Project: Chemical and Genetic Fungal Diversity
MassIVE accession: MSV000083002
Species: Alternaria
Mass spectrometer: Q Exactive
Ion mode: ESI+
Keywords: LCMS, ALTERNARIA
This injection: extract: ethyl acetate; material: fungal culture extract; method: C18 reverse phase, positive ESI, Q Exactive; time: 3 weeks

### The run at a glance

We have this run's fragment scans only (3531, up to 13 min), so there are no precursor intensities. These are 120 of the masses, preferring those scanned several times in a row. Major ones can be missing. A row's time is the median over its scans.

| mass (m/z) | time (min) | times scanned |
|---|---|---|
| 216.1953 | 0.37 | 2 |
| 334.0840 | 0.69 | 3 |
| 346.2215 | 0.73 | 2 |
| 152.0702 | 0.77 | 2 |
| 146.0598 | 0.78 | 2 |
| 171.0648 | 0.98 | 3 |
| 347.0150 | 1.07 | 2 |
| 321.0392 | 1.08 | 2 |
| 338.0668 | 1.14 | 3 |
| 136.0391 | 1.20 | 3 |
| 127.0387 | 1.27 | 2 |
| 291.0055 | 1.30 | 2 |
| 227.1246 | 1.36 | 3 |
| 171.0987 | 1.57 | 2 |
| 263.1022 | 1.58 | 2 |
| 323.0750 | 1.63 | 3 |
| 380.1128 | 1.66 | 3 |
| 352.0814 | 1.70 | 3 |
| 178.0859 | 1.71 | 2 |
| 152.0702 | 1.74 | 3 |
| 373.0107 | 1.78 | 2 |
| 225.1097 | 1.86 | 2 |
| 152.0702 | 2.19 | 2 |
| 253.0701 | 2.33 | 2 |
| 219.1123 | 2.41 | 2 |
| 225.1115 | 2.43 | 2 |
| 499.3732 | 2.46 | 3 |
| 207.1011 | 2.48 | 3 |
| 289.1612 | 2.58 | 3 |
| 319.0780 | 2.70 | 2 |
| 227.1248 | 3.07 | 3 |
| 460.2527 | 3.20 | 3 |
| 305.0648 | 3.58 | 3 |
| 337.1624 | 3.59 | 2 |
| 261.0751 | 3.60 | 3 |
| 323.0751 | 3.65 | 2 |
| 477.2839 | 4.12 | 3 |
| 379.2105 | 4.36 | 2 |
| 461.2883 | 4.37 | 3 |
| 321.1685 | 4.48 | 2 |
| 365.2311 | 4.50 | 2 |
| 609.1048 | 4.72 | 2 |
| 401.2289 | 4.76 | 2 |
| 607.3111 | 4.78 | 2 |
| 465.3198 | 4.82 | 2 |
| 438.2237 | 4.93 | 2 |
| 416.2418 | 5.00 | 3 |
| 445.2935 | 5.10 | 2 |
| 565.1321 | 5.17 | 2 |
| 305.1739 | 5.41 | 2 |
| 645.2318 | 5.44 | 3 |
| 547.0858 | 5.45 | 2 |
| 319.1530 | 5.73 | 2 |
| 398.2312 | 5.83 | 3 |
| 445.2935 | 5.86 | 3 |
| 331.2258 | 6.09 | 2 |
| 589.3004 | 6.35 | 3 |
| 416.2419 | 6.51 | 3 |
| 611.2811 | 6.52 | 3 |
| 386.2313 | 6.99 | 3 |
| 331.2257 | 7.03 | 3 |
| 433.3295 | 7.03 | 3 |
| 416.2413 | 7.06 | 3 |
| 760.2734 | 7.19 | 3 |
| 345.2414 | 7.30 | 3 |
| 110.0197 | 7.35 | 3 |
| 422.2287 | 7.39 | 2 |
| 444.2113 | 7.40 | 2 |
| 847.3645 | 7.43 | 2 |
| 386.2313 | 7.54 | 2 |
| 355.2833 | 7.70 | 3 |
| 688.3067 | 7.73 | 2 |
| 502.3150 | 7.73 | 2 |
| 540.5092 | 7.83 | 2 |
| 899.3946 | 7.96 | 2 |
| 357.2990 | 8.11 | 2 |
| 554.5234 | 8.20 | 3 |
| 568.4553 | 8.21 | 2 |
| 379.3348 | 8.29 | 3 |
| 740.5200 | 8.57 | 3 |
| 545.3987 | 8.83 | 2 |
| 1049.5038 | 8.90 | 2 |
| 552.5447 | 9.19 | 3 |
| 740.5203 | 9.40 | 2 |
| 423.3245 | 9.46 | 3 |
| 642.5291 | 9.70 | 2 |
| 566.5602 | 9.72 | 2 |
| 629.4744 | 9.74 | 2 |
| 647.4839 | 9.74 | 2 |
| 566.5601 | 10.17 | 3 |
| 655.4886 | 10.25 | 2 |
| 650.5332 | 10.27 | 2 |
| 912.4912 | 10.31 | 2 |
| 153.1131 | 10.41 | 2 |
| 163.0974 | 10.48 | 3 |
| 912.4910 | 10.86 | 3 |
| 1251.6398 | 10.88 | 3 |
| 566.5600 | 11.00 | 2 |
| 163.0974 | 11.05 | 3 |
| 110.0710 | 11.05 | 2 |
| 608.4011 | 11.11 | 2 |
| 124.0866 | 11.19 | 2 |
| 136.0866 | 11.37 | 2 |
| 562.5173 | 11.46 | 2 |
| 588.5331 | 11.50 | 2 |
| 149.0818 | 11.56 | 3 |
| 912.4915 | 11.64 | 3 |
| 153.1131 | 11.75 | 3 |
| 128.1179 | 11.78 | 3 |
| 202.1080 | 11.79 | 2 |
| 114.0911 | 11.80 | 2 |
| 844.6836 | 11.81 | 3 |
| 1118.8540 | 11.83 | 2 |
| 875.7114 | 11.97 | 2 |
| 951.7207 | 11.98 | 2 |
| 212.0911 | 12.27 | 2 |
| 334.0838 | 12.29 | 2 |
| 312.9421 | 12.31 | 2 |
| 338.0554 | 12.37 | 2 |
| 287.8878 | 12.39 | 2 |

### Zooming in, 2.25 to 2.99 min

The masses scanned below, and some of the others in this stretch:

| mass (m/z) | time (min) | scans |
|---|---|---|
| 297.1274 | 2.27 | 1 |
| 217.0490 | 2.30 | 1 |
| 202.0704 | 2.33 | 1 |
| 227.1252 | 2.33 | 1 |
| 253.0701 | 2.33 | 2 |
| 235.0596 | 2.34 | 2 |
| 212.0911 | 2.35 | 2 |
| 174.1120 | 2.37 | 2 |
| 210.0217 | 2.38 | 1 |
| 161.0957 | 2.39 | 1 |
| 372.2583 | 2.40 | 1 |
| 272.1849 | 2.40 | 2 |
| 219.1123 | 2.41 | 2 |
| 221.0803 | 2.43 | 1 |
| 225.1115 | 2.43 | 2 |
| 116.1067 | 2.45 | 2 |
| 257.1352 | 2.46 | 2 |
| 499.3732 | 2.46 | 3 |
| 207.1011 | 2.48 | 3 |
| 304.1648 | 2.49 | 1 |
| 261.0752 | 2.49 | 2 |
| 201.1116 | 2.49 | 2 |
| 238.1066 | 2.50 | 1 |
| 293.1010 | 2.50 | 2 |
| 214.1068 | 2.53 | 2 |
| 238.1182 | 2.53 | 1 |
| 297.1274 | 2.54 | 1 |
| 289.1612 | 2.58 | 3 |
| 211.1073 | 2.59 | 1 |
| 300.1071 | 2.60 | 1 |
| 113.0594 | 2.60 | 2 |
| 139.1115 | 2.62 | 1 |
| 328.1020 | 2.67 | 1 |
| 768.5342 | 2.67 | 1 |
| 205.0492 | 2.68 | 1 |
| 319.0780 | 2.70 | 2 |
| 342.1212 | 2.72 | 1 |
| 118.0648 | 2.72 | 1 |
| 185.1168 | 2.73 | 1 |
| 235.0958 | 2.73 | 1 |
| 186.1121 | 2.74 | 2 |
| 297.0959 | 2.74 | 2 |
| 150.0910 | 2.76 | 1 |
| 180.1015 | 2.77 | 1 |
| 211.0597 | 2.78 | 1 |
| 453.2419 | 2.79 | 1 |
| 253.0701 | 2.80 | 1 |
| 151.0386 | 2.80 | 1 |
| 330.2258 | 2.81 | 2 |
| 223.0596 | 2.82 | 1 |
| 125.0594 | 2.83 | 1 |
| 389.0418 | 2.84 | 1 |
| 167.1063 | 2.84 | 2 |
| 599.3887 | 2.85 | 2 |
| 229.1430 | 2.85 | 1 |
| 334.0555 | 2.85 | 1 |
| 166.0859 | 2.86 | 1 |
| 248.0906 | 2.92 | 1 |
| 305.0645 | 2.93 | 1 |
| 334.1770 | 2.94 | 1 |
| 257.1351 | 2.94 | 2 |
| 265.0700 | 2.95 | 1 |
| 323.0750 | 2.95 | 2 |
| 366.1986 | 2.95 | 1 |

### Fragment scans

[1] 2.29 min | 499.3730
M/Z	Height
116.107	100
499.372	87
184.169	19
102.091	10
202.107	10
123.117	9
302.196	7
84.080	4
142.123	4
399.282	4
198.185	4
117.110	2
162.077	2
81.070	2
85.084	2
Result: C27H51N2O6+; most likely C27H50N2O6 as [M+H]+. No structure assigned. (p = 0.95).
Fragment ions:
- 499.372: precursor
- 302.196: C15H28NO5+
- 202.107: C9H16NO4+
- 184.169: C11H22NO+
- 142.123: C8H16NO+
- 123.117: C9H15+
- 116.107: C6H14NO+
- 102.091: C5H12NO+
- 84.080: C5H10N+

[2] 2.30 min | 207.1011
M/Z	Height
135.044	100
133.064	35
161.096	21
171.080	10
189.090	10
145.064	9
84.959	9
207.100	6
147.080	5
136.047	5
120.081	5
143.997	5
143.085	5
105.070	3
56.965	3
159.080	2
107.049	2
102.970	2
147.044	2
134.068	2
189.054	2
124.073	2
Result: Ion formula C12H15O3+; adduct and structure open. (p = 1.00).
Fragment ions:
- 207.100: precursor
- 189.090: C12H13O2+ (loss of H2O)
- 171.080: C12H11O+ (loss of 2 H2O)
- 161.096: C11H13O+ (loss of CH2O2)
- 147.080: C10H11O+ (loss of C2H4O2)
- 145.064: C10H9O+ (loss of C2H6O2)
- 143.085: C11H11+ (loss of CH2O2 + H2O)
- 135.044: C8H7O2+ (loss of C4H8O)
- 133.064: C9H9O+ (loss of C3H6O2)
Structure candidates for C12H16O4 [M+H-H2O]+, most likely first:
- 1-(1,3-Dihydro-4-hydroxy-1-isobenzofuran, CC(O)C(O)CC1OCc2c(O)cccc21, p=0.10
- other, p=0.90

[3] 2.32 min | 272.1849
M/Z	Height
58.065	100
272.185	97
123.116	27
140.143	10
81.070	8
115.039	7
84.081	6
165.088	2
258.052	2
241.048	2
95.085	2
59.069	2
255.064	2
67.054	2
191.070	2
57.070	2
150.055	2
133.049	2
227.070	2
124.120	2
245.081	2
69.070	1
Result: C14H26NO4+; most likely C14H25NO4 as [M+H]+. No structure assigned. (p = 0.96).
Fragment ions:
- 272.185: precursor
- 140.143: C9H18N+
- 123.116: C9H15+
- 115.039: C5H7O3+
- 84.081: C5H10N+
- 81.070: C6H9+
- 58.065: C3H8N+
Structure candidates for C14H25NO4 [M+H]+, most likely first:
- COC(=O)CCC(=O)OC1CC(C)(C)NC(C)(C)C1, p=0.25
- CC1(C)CC(OC(=O)CCCC(=O)O)CC(C)(C)N1, p=0.23
- CC(CC(=O)OC1CC(C)(C)NC(C)(C)C1)C(=O)O, p=0.04
- other, p=0.48

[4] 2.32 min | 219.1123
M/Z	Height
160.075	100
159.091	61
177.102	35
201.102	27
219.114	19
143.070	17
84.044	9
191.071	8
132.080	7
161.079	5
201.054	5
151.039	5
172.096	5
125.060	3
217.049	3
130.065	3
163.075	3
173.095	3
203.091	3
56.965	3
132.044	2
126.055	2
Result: C12H15N2O2+; most likely C12H14N2O2 as [M+H]+. No structure assigned. (p = 0.83). Likely class: Indoles and derivatives.
Fragment ions:
- 219.114: precursor
- 201.102: C12H13N2O+ (loss of H2O)
- 177.102: C10H13N2O+ (loss of C2H2O)
- 160.075: C10H10NO+ (loss of C2H5NO)
- 159.091: C10H11N2+ (loss of C2H4O2)
- 132.080: C9H10N+ (loss of C3H5NO2)
- 84.044: C4H6NO+

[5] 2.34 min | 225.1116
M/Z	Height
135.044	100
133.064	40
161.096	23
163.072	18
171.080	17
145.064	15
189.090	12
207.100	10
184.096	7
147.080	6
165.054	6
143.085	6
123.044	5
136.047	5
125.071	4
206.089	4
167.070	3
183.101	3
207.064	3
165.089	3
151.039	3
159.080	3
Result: C12H17O4+; most likely C12H16O4 as [M+H]+. No structure assigned. (p = 0.97).
Fragment ions:
- 207.100: C12H15O3+ (loss of H2O)
- 189.090: C12H13O2+ (loss of 2 H2O)
- 171.080: C12H11O+ (loss of 3 H2O)
- 165.054: C9H9O3+ (loss of C3H8O)
- 161.096: C11H13O+ (loss of CH2O2 + H2O)
- 147.080: C10H11O+ (loss of C2H6O3)
- 145.064: C10H9O+
- 143.085: C11H11+
- 135.044: C8H7O2+ (loss of C4H10O2)
- 133.064: C9H9O+ (loss of C3H8O3)
- 123.044: C7H7O2+
Structure candidates for C12H16O4 [M+H]+, most likely first:
- 1-(1,3-Dihydro-4-hydroxy-1-isobenzofuran, CC(O)C(O)CC1OCc2c(O)cccc21, p=0.31
- Vaccinol L, CC(O)C(O)CCc1cccc(O)c1C=O, p=0.12
- Xylarinol B, CC(O)C1CC(O)c2cccc(O)c2CO1, p=0.06
- other, p=0.51

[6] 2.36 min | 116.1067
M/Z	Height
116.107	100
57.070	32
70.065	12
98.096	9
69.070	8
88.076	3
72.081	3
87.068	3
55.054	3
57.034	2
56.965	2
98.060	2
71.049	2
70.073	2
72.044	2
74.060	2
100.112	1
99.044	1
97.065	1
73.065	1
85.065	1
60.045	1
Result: Ion formula C6H14NO+; adduct and structure open. (p = 1.00).
Fragment ions:
- 116.107: precursor
- 98.096: C6H12N+ (loss of H2O)
- 88.076: C4H10NO+ (loss of C2H4)
- 74.060: C3H8NO+ (loss of C3H6)
- 72.081: C4H10N+ (loss of C2H4O)
- 72.044: C3H6NO+ (loss of C3H8)
- 71.049: C4H7O+ (loss of C2H7N)
- 70.065: C4H8N+ (loss of C2H6O)
- 69.070: C5H9+ (loss of CH5NO)
- 57.070: C4H9+ (loss of C2H5NO)
- 57.034: C3H5O+ (loss of C3H9N)
- 55.054: C4H7+ (loss of C2H7NO)

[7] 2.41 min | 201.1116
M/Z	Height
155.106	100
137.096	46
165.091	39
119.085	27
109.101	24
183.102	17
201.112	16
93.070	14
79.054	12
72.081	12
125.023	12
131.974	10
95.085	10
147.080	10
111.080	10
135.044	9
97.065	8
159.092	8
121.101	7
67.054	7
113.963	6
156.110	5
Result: Ion formula C10H17O4+; adduct and structure open. (p = 0.99).
Fragment ions:
- 201.112: precursor
- 183.102: C10H15O3+ (loss of H2O)
- 165.091: C10H13O2+ (loss of 2 H2O)
- 155.106: C9H15O2+ (loss of CH2O2)
- 147.080: C10H11O+ (loss of 3 H2O)
- 137.096: C9H13O+ (loss of CH2O2 + H2O)
- 135.044: C8H7O2+
- 121.101: C9H13+ (loss of CH4O4)
- 119.085: C9H11+
- 111.080: C7H11O+ (loss of C3H6O3)
- 109.101: C8H13+ (loss of C2H4O4)
- 97.065: C6H9O+
- 95.085: C7H11+
- 93.070: C7H9+
- 79.054: C6H7+
- 67.054: C5H7+

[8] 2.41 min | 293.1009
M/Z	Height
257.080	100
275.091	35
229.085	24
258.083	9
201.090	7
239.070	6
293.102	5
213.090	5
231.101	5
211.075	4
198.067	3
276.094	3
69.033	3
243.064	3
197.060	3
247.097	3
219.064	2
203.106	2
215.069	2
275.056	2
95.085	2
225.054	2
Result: [M+H]+ of Altenuene (C15H16O6); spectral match. COc1cc(O)c2c(c1)C1=CC(O)C(O)CC1(C)OC2=O.
Fragment ions:
- 293.102: precursor
- 275.091: C15H15O5+ (loss of H2O)
- 257.080: C15H13O4+ (loss of 2 H2O)
- 239.070: C15H11O3+ (loss of 3 H2O)
- 231.101: C14H15O3+ (loss of CH2O3)
- 229.085: C14H13O3+ (loss of CH2O2 + H2O)
- 225.054: C14H9O3+
- 215.069: C13H11O3+ (loss of C2H6O3)
- 213.090: C14H13O2+ (loss of CH4O4)
- 211.075: C14H11O2+
- 203.106: C13H15O2+ (loss of C2H2O4)
- 201.090: C13H13O2+ (loss of C2H4O4)
- 197.060: C13H9O2+
- 69.033: C4H5O+

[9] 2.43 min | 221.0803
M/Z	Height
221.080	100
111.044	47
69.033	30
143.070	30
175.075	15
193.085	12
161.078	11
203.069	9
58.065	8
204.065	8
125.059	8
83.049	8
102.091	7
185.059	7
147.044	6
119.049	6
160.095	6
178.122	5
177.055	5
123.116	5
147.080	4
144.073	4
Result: Ion formula C12H13O4+; adduct and structure open. (p = 0.99).
Fragment ions:
- 221.080: precursor
- 203.069: C12H11O3+ (loss of H2O)
- 193.085: C11H13O3+ (loss of CO)
- 185.059: C12H9O2+ (loss of 2 H2O)
- 177.055: C10H9O3+ (loss of C2H4O)
- 175.075: C11H11O2+ (loss of CH2O2)
- 147.080: C10H11O+ (loss of C2H2O3)
- 147.044: C9H7O2+ (loss of C3H6O2)
- 125.059: C7H9O2+ (loss of C5H4O2)
- 119.049: C8H7O+
- 111.044: C6H7O2+
- 83.049: C5H7O+
- 69.033: C4H5O+

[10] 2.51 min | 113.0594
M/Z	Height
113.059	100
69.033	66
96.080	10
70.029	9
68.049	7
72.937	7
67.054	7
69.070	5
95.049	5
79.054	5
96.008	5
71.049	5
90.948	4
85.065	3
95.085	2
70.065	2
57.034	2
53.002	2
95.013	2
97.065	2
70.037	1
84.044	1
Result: Ion formula C6H9O2+; adduct and structure open. Possibly formed in the source. (p = 1.00).
Fragment ions:
- 113.059: precursor
- 95.049: C6H7O+ (loss of H2O)
- 71.049: C4H7O+ (loss of C2H2O)
- 69.070: C5H9+ (loss of CO2)
- 69.033: C4H5O+ (loss of C2H4O)
- 67.054: C5H7+ (loss of CH2O2)

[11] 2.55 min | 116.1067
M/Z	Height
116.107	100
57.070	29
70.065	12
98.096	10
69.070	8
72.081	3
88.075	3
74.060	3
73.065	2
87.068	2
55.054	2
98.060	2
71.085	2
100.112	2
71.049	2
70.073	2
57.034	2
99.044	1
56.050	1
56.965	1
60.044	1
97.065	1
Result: Ion formula C6H14NO+; adduct and structure open. (p = 1.00).
Fragment ions:
- 116.107: precursor
- 98.096: C6H12N+ (loss of H2O)
- 88.075: C4H10NO+ (loss of C2H4)
- 74.060: C3H8NO+ (loss of C3H6)
- 73.065: C4H9O+ (loss of C2H5N)
- 72.081: C4H10N+ (loss of C2H4O)
- 71.085: C5H11+ (loss of CH3NO)
- 71.049: C4H7O+ (loss of C2H7N)
- 70.065: C4H8N+ (loss of C2H6O)
- 69.070: C5H9+ (loss of CH5NO)
- 57.070: C4H9+ (loss of C2H5NO)
- 57.034: C3H5O+ (loss of C3H9N)
- 56.050: C3H6N+ (loss of C3H8O)
- 55.054: C4H7+ (loss of C2H7NO)

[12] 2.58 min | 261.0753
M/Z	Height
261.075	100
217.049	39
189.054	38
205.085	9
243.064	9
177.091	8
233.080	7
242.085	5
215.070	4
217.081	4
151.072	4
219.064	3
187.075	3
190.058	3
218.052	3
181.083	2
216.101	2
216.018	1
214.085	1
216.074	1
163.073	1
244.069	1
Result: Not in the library, but it fragments like a known compound (Cc1oc(=O)c2c(O)cc(O)c(C=O)c2c1C) offset by +26.0157 = +C2H2. Formula C14H12O5, [M+H]+. The link is tentative.
Fragment ions:
- 261.075: precursor
- 243.064: C14H11O4+ (loss of H2O)
- 233.080: C13H13O4+ (loss of CO)
- 219.064: C12H11O4+ (loss of C2H2O)
- 217.049: C12H9O4+ (loss of C2H4O)
- 215.070: C13H11O3+ (loss of CH2O2)
- 205.085: C12H13O3+ (loss of C2O2)
- 189.054: C11H9O3+ (loss of C3H4O2)
- 187.075: C12H11O2+ (loss of C2H2O3)
- 177.091: C11H13O2+ (loss of C3O3)

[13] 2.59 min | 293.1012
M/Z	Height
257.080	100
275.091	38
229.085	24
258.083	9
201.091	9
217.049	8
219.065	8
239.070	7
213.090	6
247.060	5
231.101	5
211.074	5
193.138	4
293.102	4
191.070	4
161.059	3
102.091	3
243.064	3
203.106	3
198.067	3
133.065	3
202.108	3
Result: Formula C15H16O6, ion [M+H]+. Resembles Altenuene (COc1cc(O)c2c(c1)C1=CC(O)C(O)CC1(C)OC2=O) but not peak for peak; possibly an isomer. Belongs to Organoheterocyclic compounds / Benzopyrans.
Fragment ions:
- 293.102: precursor
- 275.091: C15H15O5+ (loss of H2O)
- 257.080: C15H13O4+ (loss of 2 H2O)
- 239.070: C15H11O3+ (loss of 3 H2O)
- 231.101: C14H15O3+ (loss of CH2O3)
- 229.085: C14H13O3+ (loss of CH2O2 + H2O)
- 213.090: C14H13O2+ (loss of CH4O4)
- 211.074: C14H11O2+
- 203.106: C13H15O2+ (loss of C2H2O4)
- 201.091: C13H13O2+ (loss of C2H4O4)

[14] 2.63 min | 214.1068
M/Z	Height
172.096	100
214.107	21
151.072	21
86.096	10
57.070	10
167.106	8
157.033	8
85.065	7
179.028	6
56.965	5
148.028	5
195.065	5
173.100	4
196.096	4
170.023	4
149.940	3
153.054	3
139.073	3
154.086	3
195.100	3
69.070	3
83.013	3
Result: Ion formula C10H16NO4+; adduct and structure open. (p = 1.00).
Fragment ions:
- 214.107: precursor
- 172.096: C8H14NO3+ (loss of C2H2O)
- 86.096: C5H12N+
- 85.065: C5H9O+
- 57.070: C4H9+

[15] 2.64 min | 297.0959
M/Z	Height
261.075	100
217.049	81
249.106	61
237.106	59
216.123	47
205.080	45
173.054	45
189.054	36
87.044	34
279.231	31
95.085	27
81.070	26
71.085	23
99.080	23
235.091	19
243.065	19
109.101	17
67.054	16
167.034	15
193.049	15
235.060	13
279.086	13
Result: C14H17O7+; most likely C14H16O7 as [M+H]+. No structure assigned. (p = 0.95).
Fragment ions:
- 279.086: C14H15O6+ (loss of H2O)
- 261.075: C14H13O5+ (loss of 2 H2O)
- 243.065: C14H11O4+ (loss of 3 H2O)
- 235.060: C12H11O5+ (loss of C2H6O2)
- 217.049: C12H9O4+
- 193.049: C10H9O4+
- 189.054: C11H9O3+
- 167.034: C8H7O4+
- 109.101: C8H13+
- 99.080: C6H11O+
- 95.085: C7H11+
- 87.044: C4H7O2+
- 81.070: C6H9+
- 71.085: C5H11+
- 67.054: C5H7+

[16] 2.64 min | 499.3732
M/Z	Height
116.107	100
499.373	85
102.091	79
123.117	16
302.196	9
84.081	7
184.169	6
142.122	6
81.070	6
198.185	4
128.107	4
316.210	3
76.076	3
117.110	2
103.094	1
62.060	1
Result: C27H51N2O6+; most likely C27H50N2O6 as [M+H]+. No structure assigned. (p = 0.97).
Fragment ions:
- 499.373: precursor
- 302.196: C15H28NO5+
- 198.185: C12H24NO+
- 184.169: C11H22NO+
- 142.122: C8H16NO+
- 123.117: C9H15+
- 116.107: C6H14NO+
- 102.091: C5H12NO+
- 84.081: C5H10N+
- 81.070: C6H9+

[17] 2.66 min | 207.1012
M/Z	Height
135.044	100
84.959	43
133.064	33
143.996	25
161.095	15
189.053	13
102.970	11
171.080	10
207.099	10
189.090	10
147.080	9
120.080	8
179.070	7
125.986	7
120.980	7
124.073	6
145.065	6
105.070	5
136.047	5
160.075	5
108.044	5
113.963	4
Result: This mass peaks at the same time as that of scan 5, and the two masses fit one molecule, C12H16O4, as [M+H]+ there and [M+H-H2O]+ here. That would make the ion C12H15O3+.
Fragment ions:
- 207.099: precursor
- 189.090: C12H13O2+ (loss of H2O)
- 179.070: C10H11O3+ (loss of C2H4)
- 171.080: C12H11O+ (loss of 2 H2O)
- 161.095: C11H13O+ (loss of CH2O2)
- 147.080: C10H11O+ (loss of C2H4O2)
- 145.065: C10H9O+ (loss of C2H6O2)
- 135.044: C8H7O2+ (loss of C4H8O)
- 133.064: C9H9O+ (loss of C3H6O2)
- 105.070: C8H9+

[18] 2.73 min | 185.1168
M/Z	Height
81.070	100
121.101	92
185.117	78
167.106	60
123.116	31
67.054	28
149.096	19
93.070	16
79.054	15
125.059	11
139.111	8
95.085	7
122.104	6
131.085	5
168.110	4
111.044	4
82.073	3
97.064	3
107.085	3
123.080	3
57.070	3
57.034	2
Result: Ion formula C10H17O3+; adduct and structure open. (p = 1.00).
Fragment ions:
- 185.117: precursor
- 167.106: C10H15O2+ (loss of H2O)
- 149.096: C10H13O+ (loss of 2 H2O)
- 139.111: C9H15O+ (loss of CH2O2)
- 131.085: C10H11+ (loss of 3 H2O)
- 125.059: C7H9O2+ (loss of C3H8O)
- 123.116: C9H15+ (loss of CH2O3)
- 121.101: C9H13+ (loss of CH2O2 + H2O)
- 111.044: C6H7O2+ (loss of C4H10O)
- 95.085: C7H11+ (loss of C3H6O3)
- 93.070: C7H9+ (loss of C3H8O3)
- 81.070: C6H9+
- 79.054: C6H7+
- 67.054: C5H7+

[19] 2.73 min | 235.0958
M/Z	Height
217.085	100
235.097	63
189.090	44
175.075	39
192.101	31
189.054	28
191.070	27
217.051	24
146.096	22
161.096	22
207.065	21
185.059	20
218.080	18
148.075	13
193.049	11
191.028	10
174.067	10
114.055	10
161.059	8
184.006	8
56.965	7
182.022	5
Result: C13H15O4+; most likely C13H14O4 as [M+H]+. No structure assigned. (p = 0.82).
Fragment ions:
- 235.097: precursor
- 217.085: C13H13O3+ (loss of H2O)
- 207.065: C11H11O4+ (loss of C2H4)
- 193.049: C10H9O4+ (loss of C3H6)
- 191.070: C11H11O3+ (loss of C2H4O)
- 189.090: C12H13O2+ (loss of CH2O2)
- 189.054: C11H9O3+ (loss of C2H6O)
- 185.059: C12H9O2+
- 175.075: C11H11O2+ (loss of C2H4O2)
- 174.067: C11H10O2+•
- 161.096: C11H13O+ (loss of C2H2O3)
- 161.059: C10H9O2+ (loss of C3H6O2)

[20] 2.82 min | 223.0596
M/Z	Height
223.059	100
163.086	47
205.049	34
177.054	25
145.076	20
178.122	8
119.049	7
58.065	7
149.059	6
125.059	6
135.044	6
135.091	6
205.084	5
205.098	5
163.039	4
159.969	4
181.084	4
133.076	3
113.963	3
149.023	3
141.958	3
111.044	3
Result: C11H11O5+; most likely C11H10O5 as [M+H]+. No structure assigned.

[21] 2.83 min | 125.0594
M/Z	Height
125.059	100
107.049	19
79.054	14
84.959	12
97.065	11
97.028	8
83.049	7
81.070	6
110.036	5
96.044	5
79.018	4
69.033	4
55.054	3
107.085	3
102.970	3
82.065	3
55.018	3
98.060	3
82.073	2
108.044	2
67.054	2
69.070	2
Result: C7H9O2+; most likely C7H8O2 as [M+H]+. No structure assigned. (p = 0.85).
Fragment ions:
- 125.059: precursor
- 110.036: C6H6O2+•
- 107.049: C7H7O+ (loss of H2O)
- 97.065: C6H9O+ (loss of CO)
- 97.028: C5H5O2+ (loss of C2H4)
- 83.049: C5H7O+ (loss of C2H2O)
- 81.070: C6H9+ (loss of CO2)
- 79.054: C6H7+ (loss of CH2O2)
- 79.018: C5H3O+ (loss of C2H6O)
- 69.070: C5H9+ (loss of C2O2)
- 69.033: C4H5O+ (loss of C3H4O)
- 67.054: C5H7+ (loss of C2H2O2)
- 55.054: C4H7+ (loss of C3H2O2)
- 55.018: C3H3O+ (loss of C4H6O)

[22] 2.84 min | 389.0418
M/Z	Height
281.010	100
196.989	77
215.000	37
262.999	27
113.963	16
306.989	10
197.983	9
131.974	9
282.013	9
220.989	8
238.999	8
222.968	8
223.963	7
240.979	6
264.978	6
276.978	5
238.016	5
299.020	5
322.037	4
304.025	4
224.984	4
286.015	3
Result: Reads as iron adduct ion (FeC16H17N2O6+). (p = 0.89)

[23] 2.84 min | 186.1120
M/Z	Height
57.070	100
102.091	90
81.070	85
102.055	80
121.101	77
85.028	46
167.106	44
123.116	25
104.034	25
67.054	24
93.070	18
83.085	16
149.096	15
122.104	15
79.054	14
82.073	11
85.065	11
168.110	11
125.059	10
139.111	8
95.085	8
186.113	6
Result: C9H16NO3+; most likely C9H15NO3 as [M+H]+. No structure assigned. (p = 0.82).
Fragment ions:
- 186.113: precursor
- 125.059: C7H9O2+ (loss of C2H7NO)
- 104.034: C3H6NO3+ (loss of C6H10)
- 102.091: C5H12NO+ (loss of C4H4O2)
- 102.055: C4H8NO2+ (loss of C5H8O)
- 95.085: C7H11+ (loss of C2H5NO3)
- 93.070: C7H9+ (loss of C2H7NO3)
- 85.065: C5H9O+
- 85.028: C4H5O2+
- 83.085: C6H11+
- 81.070: C6H9+
- 79.054: C6H7+
- 67.054: C5H7+
- 57.070: C4H9+
Structure candidates for C9H15NO3 [M+H]+, most likely first:
- CC(=O)CC(=O)NC(=O)CC(C)C (in silico), p=0.07
- 2-methyl-N-(3-oxobutanoyl)butanamide, CCC(C)C(=O)NC(=O)CC(C)=O, p=0.06
- N-(3-oxobutanoyl)pentanamide, CCCCC(=O)NC(=O)CC(C)=O, p=0.04
- other, p=0.83

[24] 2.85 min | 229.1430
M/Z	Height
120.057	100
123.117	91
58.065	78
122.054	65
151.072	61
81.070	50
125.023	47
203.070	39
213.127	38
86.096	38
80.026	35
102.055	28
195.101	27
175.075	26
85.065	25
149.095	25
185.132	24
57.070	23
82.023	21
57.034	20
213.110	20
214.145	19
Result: Low-mass fragments fit 123.117 C9H15+, 86.096 C5H12N+, 85.065 C5H9O+, 81.070 C6H9+, 58.065 C3H8N+, 57.070 C4H9+, 57.034 C3H5O+.

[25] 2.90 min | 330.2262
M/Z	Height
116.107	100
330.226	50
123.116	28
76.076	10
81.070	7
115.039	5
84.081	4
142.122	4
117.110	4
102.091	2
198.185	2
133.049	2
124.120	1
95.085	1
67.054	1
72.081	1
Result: C17H32NO5+; most likely C17H31NO5 as [M+H]+. No structure assigned. (p = 0.97).
Fragment ions:
- 330.226: precursor
- 123.116: C9H15+
- 116.107: C6H14NO+
- 115.039: C5H7O3+
- 84.081: C5H10N+
- 81.070: C6H9+
- 76.076: C3H10NO+
Structure candidates for C17H31NO5 [M+H]+, most likely first:
- COCCN1C(C)(C)CC(OC(=O)CCCC(=O)O)CC1(C)C (in silico), p=0.09
- COCCN1C(C)(C)CC(OC(=O)CCC(=O)OC)CC1(C)C (in silico), p=0.06
- other, p=0.85

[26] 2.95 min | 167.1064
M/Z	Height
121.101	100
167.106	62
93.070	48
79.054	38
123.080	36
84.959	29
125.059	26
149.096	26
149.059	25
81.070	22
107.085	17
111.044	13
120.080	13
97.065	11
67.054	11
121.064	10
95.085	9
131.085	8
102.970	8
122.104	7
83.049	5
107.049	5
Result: Formula only (level 4): ion C10H15O2+; adduct uncertain.
Fragment ions:
- 167.106: precursor
- 149.096: C10H13O+ (loss of H2O)
- 131.085: C10H11+ (loss of 2 H2O)
- 125.059: C7H9O2+ (loss of C3H6)
- 123.080: C8H11O+ (loss of C2H4O)
- 121.101: C9H13+ (loss of CH2O2)
- 121.064: C8H9O+ (loss of C2H6O)
- 111.044: C6H7O2+ (loss of C4H8)
- 107.085: C8H11+ (loss of C2H4O2)
- 107.049: C7H7O+ (loss of C3H8O)
- 97.065: C6H9O+ (loss of C4H6O)
- 95.085: C7H11+ (loss of C3H4O2)
- 93.070: C7H9+ (loss of C3H6O2)
- 83.049: C5H7O+ (loss of C5H8O)
- 81.070: C6H9+ (loss of C4H6O2)
- 79.054: C6H7+ (loss of C4H8O2)
- 67.054: C5H7+

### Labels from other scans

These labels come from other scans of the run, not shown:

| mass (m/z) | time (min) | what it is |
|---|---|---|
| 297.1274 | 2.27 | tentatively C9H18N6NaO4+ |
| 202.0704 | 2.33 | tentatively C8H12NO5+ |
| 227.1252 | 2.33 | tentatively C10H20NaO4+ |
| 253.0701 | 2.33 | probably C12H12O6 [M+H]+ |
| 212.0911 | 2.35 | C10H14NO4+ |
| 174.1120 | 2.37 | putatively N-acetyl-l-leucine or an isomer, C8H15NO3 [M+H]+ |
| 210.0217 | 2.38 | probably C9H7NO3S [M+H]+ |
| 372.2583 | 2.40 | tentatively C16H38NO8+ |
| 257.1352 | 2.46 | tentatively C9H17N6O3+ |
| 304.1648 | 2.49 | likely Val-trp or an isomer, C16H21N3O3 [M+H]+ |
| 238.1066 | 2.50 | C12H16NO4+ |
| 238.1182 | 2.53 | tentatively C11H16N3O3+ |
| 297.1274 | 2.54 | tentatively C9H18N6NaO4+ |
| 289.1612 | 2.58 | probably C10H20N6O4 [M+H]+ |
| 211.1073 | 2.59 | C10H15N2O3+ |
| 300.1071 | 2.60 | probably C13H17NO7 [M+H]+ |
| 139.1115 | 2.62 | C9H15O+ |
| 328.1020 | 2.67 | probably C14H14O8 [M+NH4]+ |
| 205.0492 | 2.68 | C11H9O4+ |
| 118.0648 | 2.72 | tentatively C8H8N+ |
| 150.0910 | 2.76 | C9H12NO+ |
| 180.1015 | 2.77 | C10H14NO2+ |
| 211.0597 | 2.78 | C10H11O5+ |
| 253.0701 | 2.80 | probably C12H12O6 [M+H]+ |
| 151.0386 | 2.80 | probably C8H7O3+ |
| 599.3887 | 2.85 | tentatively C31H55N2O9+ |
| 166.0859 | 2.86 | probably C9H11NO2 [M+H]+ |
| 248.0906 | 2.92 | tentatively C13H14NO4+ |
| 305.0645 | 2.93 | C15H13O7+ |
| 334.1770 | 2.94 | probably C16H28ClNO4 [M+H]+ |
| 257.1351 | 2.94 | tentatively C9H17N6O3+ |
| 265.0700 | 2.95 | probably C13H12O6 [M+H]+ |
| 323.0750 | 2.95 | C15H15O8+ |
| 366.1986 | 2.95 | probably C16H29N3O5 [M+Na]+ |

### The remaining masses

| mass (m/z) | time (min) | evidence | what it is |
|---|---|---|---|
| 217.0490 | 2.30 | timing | probably [M+H-2H2O]+ of the molecule that gives 253.0701 (C12H12O6) |
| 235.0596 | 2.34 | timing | probably [M+H-H2O]+ of the molecule that gives 253.0701 (C12H12O6) |
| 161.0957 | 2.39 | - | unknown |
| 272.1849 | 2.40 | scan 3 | probably C14H25NO4 [M+H]+ |
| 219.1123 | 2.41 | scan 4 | probably C12H14N2O2 [M+H]+ |
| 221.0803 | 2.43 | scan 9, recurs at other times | C12H13O4+ (perhaps background, or a peak's tail) |
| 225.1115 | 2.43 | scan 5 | probably C12H16O4 [M+H]+ |
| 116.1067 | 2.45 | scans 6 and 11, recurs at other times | C6H14NO+ (perhaps background, or a peak's tail) |
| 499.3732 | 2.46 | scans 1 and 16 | probably C27H50N2O6 [M+H]+ |
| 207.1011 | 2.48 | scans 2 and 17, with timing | probably [M+H-H2O]+ of the molecule that gives 225.1115 (C12H16O4) |
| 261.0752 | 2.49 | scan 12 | probably C14H12O5 [M+H]+ |
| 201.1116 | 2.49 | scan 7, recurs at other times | C10H17O4+ (perhaps background, or a peak's tail) |
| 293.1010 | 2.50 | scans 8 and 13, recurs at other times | putatively Altenuene, C15H16O6 [M+H]+ (perhaps background, or a peak's tail) |
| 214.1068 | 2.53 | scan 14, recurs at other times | C10H16NO4+ (perhaps background, or a peak's tail) |
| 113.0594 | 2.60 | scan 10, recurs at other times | C6H9O2+ (perhaps background, or a peak's tail) |
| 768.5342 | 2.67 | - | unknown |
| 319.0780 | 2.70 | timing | probably [M+Na]+ of the molecule that gives 297.0959 (C14H16O7) |
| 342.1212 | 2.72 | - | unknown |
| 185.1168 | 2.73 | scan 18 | C10H17O3+ |
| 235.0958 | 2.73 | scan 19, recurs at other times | probably C13H14O4 [M+H]+ (perhaps background, or a peak's tail) |
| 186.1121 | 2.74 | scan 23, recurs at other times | probably C9H15NO3 [M+H]+ (perhaps background, or a peak's tail) |
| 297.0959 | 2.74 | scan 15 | probably C14H16O7 [M+H]+ |
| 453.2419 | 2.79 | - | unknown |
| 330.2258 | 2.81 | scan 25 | probably C17H31NO5 [M+H]+ |
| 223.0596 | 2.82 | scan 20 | probably C11H10O5 [M+H]+ |
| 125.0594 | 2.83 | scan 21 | probably C7H8O2 [M+H]+ |
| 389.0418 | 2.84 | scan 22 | probably an iron adduct ion |
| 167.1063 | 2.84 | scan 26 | C10H15O2+ |
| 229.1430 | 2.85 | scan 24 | unknown |
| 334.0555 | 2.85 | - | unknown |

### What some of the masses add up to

- At 2.33 min, 3 masses probably come from one molecule, C12H12O6: 253.0701 [M+H]+, 235.0596 [M+H-H2O]+ and 217.0490 [M+H-2H2O]+.
- At 2.43 min, 2 masses probably come from one molecule, C12H16O4: 225.1115 [M+H]+ and 207.1011 [M+H-H2O]+.
- At 2.74 min, 2 masses probably come from one molecule, C14H16O7: 297.0959 [M+H]+ and 319.0780 [M+Na]+.